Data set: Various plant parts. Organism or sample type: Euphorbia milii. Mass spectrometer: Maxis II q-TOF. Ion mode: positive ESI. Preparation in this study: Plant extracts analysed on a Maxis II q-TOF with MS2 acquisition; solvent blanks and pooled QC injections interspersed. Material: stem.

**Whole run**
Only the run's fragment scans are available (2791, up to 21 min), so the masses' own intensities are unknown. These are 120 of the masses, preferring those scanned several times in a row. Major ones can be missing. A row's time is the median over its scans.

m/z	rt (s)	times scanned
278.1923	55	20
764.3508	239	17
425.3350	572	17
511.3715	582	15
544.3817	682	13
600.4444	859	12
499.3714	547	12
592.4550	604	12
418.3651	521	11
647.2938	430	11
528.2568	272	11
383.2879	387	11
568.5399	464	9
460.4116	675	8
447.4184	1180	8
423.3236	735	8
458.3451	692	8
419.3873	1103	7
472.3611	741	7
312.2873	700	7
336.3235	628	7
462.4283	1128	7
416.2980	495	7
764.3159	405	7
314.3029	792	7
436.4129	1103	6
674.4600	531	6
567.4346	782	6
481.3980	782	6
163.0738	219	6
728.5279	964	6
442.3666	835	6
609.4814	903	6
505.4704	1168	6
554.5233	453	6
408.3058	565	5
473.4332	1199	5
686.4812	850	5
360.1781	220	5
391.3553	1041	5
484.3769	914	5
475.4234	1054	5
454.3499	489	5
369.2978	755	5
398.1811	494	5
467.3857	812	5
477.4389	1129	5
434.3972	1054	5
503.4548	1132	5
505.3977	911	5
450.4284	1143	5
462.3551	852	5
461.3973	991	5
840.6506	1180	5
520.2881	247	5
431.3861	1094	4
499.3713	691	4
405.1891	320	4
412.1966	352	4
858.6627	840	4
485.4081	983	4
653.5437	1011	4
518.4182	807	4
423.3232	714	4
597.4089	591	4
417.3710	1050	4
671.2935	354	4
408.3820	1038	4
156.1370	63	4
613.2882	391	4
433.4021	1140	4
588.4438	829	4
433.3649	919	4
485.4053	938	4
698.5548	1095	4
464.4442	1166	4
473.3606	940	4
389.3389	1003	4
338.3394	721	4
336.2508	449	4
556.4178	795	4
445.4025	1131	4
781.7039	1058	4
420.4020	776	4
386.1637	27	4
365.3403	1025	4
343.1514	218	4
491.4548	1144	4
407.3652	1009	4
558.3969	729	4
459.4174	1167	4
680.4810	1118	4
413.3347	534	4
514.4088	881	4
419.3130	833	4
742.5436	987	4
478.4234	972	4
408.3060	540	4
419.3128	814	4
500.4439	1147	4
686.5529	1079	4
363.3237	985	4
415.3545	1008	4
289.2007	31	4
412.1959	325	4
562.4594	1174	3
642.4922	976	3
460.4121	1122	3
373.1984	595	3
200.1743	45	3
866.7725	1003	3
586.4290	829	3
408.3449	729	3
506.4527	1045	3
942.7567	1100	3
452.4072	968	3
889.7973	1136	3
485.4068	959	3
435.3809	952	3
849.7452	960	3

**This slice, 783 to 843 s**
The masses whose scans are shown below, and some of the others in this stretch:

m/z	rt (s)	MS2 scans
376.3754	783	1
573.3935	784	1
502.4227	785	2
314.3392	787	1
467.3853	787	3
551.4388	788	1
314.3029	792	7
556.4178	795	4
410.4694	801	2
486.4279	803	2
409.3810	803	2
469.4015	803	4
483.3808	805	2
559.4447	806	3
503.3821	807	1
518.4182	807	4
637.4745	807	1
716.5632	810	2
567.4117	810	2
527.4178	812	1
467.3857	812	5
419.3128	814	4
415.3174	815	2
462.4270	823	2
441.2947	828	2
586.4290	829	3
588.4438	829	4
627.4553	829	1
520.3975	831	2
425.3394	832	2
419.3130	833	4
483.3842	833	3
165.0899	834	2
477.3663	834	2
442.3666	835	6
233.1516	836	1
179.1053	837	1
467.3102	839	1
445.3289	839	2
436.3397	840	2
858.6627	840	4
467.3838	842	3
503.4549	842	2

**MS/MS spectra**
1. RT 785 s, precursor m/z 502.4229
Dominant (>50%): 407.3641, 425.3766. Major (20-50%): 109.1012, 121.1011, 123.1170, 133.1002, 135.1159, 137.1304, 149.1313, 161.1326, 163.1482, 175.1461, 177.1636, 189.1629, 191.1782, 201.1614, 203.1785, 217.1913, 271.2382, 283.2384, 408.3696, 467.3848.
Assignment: C32H56NO3+; most likely C32H52O3 as [M+NH4]+. No structure assigned.

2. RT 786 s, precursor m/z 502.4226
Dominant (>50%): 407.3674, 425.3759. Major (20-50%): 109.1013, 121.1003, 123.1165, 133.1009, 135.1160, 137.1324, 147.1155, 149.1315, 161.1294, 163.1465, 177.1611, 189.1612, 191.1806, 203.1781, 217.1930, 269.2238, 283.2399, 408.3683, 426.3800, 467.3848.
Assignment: C32H56NO3+; most likely C32H52O3 as [M+NH4]+. No structure assigned.

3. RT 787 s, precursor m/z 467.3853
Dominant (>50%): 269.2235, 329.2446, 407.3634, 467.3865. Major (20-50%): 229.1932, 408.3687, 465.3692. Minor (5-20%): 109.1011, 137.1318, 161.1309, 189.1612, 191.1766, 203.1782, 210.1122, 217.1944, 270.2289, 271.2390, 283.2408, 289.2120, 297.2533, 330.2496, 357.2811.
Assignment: Elutes with scan 1, and the two masses fit one molecule, C32H52O3, as [M+NH4]+ there and [M+H-H2O]+ here. The ion is then C32H51O2+.

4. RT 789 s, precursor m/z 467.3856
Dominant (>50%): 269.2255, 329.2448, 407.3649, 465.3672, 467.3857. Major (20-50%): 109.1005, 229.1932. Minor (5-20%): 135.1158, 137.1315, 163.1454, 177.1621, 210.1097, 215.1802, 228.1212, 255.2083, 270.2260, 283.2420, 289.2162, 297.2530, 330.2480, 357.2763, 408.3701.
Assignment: Appears at about the same time as scan 1, and together they fit one molecule, C32H52O3, as [M+NH4]+ there and [M+H-H2O]+ here. That would make the ion C32H51O2+.

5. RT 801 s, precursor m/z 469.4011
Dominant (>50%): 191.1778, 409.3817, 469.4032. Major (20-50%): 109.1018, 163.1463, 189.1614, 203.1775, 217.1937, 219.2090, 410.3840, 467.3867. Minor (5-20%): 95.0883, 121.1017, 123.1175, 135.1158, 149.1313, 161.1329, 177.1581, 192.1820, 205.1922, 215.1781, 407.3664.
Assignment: The ion is C32H53O2+.

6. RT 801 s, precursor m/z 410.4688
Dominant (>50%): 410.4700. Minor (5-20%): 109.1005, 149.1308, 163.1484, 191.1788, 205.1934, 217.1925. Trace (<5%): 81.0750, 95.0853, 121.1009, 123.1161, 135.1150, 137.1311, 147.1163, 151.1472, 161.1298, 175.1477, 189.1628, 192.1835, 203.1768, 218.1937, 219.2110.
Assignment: By mass alone: 163.1484 C12H19+. Ranked ion formulas (unconfirmed): C28H60N+, score 0.44.

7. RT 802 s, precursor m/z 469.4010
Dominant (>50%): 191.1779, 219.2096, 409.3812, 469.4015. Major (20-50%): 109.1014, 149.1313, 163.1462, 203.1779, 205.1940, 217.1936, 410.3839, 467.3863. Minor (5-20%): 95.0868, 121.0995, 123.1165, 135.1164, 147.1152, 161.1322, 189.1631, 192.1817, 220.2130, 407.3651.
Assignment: The ion is C32H53O2+.

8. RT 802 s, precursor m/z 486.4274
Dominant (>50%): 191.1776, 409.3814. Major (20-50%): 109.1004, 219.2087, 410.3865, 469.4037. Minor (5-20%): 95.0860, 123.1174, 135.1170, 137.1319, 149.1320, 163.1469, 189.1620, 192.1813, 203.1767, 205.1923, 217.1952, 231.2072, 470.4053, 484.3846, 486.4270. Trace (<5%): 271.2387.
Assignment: C32H56NO2+; most likely C32H52O2 as [M+NH4]+. No structure assigned.
Possible structures for C32H52O2 [M+NH4]+ (probability): lupeol acetate, C=C(C)C1CCC2(C)CCC3(C)C(CCC4C5(C)CCC(OC(C)=O)C(C)(C)C5CCC43C)C12, p=19% | taraxasterol acetate, C=C1CCC2(C)CCC3(C)C(CCC4C5(C)CCC(OC(C)=O)C(C)(C)C5CCC43C)C2C1C, p=12% | Germanicol acetate, CC(=O)OC1CCC2(C)C(CCC3(C)C2CCC2C4=CC(C)(C)CCC4(C)CCC23C)C1(C)C, p=9% | something else, p=60%

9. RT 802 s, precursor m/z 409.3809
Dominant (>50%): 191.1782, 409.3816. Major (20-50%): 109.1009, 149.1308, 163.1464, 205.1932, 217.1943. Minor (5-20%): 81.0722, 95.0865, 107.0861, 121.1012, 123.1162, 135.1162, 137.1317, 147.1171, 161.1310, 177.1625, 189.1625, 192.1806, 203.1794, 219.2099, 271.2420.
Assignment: The ion is C30H49+.

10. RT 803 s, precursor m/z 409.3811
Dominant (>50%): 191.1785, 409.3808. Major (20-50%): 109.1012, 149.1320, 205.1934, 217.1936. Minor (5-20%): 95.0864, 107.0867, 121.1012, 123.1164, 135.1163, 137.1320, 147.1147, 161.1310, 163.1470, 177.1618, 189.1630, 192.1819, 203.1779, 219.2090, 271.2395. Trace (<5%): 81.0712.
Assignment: The ion is C30H49+.

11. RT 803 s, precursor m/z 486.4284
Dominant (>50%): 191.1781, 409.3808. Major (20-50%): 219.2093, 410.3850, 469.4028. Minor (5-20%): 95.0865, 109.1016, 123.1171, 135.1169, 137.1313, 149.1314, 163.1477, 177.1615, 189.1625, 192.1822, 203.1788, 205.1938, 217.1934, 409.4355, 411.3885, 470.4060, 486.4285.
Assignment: C32H56NO2+; most likely C32H52O2 as [M+NH4]+. No structure assigned. Likely class: Prenol lipids.
Possible structures for C32H52O2 [M+NH4]+ (probability): lupeol acetate, C=C(C)C1CCC2(C)CCC3(C)C(CCC4C5(C)CCC(OC(C)=O)C(C)(C)C5CCC43C)C12, p=19% | taraxasterol acetate, C=C1CCC2(C)CCC3(C)C(CCC4C5(C)CCC(OC(C)=O)C(C)(C)C5CCC43C)C2C1C, p=12% | Germanicol acetate, CC(=O)OC1CCC2(C)C(CCC3(C)C2CCC2C4=CC(C)(C)CCC4(C)CCC23C)C1(C)C, p=9% | something else, p=60%

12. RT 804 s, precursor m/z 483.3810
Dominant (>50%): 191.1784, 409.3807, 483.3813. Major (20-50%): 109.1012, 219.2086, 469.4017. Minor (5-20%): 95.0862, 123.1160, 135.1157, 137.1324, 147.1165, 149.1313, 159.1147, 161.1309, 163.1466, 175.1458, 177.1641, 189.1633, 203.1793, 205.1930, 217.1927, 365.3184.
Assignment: The ion is C30H52NaO3+. Another ion of the same compound would help confirm this.

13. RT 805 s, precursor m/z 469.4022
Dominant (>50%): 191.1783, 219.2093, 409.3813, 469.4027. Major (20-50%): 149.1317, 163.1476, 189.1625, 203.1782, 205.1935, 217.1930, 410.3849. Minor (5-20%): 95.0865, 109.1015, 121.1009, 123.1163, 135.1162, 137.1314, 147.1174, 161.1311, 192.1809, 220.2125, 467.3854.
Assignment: The ion is C32H53O2+. Likely class: Prenol lipids.

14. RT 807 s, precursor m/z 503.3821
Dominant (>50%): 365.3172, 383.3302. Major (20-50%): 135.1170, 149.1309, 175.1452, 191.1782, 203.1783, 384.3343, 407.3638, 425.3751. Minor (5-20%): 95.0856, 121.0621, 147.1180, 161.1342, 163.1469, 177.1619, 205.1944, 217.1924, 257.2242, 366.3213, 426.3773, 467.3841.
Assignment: Ion formula probably C28H52N2NaO4+. Another ion of the same compound would help confirm this.

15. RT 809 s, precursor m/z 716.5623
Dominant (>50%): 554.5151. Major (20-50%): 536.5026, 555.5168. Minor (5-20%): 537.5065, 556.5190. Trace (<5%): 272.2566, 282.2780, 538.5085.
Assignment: [M+H-H2O]+ of HexCer 34:0;O4, C40H79NO10.

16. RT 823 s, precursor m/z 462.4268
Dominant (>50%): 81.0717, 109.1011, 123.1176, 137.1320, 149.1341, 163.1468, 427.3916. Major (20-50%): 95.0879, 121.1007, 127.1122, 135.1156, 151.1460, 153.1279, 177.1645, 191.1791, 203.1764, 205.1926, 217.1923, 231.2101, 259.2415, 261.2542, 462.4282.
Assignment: C30H56NO2+; most likely C30H52O2 as [M+NH4]+. No structure assigned. Likely class: Prenol lipids.

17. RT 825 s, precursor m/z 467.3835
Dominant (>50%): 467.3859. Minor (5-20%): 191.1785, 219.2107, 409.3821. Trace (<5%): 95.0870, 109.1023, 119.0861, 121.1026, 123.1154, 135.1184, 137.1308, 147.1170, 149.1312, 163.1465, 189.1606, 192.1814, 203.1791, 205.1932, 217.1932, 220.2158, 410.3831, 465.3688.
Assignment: Ion formula probably C32H51O2+. A better scan would help confirm this.

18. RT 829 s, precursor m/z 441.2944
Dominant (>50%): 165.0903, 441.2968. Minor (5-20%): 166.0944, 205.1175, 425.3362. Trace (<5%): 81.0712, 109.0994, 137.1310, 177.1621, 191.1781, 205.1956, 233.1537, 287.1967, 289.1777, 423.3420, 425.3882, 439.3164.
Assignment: C26H42NaO4+; most likely C26H42O4 as [M+Na]+. No structure assigned. Another ion of the same compound would help confirm this.

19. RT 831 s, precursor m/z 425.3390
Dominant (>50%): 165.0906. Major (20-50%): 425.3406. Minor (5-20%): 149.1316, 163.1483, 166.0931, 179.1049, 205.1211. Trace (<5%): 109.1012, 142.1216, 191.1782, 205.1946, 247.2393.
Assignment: The ion is C29H45O2+. Likely class: Prenol lipids.

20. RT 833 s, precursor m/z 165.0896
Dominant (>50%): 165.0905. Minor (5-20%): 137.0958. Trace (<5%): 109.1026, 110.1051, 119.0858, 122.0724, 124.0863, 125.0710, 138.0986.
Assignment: Mass differences fit CO to 137.0958. C10H13O2+; most likely C10H12O2 as [M+H]+. No structure assigned.
Possible structures for C10H12O2 [M+H]+ (probability): Duroquinone, CC1=C(C)C(=O)C(C)=C(C)C1=O, p=19% | something else, p=81%

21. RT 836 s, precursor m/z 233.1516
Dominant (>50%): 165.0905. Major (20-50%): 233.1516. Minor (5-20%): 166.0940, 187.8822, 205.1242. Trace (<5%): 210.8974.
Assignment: The ion is C15H21O2+.
Possible structures (probability): Cc1c(C)c2c(c(C)c1O)CCC1(CCC1)O2 as [M+H]+, p=9% | 2-ethenyl-2,5,7,8-tetramethyl-3,4-dihydrochromen-6-ol, C=CC1(C)CCc2c(C)c(O)c(C)c(C)c2O1 as [M+H]+, p=9% | Cc1c(C)c2c(c(C)c1O)CCC(C)(CCO)O2 as [M+H-H2O]+, p=5% | something else, p=77%

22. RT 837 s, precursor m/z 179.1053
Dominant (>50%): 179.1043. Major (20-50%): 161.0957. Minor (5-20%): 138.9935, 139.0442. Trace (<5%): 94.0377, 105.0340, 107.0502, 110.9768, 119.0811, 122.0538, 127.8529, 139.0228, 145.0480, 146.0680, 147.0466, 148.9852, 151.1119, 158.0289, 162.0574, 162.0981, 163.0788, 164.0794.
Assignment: Mass differences fit H2O to 161.0957. Ion formula probably C11H15O2+. Possibly formed in the source.

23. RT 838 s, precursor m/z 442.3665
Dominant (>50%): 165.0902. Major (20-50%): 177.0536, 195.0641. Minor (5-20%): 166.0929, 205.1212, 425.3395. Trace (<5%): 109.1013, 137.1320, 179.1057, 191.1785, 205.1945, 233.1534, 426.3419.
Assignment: Mass differences fit NH3 to 425.3395. Tentatively alpha-Tocotrienol, CC(C)=CCCC(C)=CCCC(C)=CCCC1(C)CCc2c(C)c(O)c(C)c(C)c2O1 (C29H44O2, [M+NH4]+). A better scan would help confirm this.
Possible structures for C29H44O2 [M+NH4]+ (probability): alpha-Tocotrienol, CC(C)=CCCC(C)=CCCC(C)=CCCC1(C)CCc2c(C)c(O)c(C)c(C)c2O1, p=57% | COc1cc2c(c(C)c1C)OC(C)(CCC=C(C)CCC=C(C)CCC=C(C)C)CC2, p=3% | something else, p=40%

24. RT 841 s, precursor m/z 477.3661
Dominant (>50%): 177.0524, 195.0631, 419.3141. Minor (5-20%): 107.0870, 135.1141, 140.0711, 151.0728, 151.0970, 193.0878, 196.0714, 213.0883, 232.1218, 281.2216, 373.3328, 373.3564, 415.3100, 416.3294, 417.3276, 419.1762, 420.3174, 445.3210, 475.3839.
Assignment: Ion formula probably C28H49N2O4+. Another ion of the same compound would help confirm this.

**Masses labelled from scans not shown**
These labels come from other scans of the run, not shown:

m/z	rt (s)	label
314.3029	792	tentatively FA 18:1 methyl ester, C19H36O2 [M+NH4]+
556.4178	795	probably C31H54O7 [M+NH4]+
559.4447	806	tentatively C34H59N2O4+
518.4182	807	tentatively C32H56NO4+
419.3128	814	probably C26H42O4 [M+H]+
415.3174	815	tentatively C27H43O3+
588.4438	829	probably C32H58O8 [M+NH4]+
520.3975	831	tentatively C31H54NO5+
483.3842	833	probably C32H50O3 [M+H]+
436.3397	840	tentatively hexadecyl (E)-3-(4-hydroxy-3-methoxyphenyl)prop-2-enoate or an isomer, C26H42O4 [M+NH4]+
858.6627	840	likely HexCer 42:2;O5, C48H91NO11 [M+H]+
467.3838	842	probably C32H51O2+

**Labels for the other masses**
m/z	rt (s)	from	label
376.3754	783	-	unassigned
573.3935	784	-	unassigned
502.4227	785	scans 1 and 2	probably C32H52O3 [M+NH4]+
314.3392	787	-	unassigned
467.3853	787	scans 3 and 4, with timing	probably [M+H-H2O]+ of the molecule that gives 502.4227 (C32H52O3)
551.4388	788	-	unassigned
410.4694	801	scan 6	unassigned
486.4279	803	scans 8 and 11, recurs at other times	probably C32H52O2 [M+NH4]+ (perhaps background, or a peak's tail)
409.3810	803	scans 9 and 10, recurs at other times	C30H49+ (perhaps background, or a peak's tail)
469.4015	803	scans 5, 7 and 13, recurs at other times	C32H53O2+ (perhaps background, or a peak's tail)
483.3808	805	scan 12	probably C30H52NaO3+
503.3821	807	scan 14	tentatively C28H52N2NaO4+
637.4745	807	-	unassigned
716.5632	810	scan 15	HexCer 34:0;O4, C40H79NO10 [M+H-H2O]+
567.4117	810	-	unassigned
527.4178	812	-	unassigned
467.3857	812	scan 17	tentatively C32H51O2+
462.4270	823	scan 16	probably C30H52O2 [M+NH4]+
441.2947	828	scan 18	probably C26H42O4 [M+Na]+
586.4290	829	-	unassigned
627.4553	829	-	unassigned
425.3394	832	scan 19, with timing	probably [M+H]+ of the molecule that gives 442.3666 (tentatively alpha-Tocotrienol)
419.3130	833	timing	probably [M+H]+ of the molecule that gives 441.2947 (C26H42O4)
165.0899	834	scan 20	probably C10H12O2 [M+H]+
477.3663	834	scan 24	tentatively C28H49N2O4+
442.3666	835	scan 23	tentatively alpha-Tocotrienol, C29H44O2 [M+NH4]+
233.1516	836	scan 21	C15H21O2+
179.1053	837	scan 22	tentatively C11H15O2+
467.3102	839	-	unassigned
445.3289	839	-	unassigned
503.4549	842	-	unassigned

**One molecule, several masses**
- At 785 s, 2 masses probably come from one molecule, C32H52O3: 502.4227 [M+NH4]+ and 467.3853 [M+H-H2O]+.
- At 828 s, 2 masses probably come from one molecule, C26H42O4: 441.2947 [M+Na]+ and 419.3130 [M+H]+.
- At 835 s, 2 masses probably come from one molecule, tentatively alpha-Tocotrienol (C29H44O2): 442.3666 [M+NH4]+ and 425.3394 [M+H]+.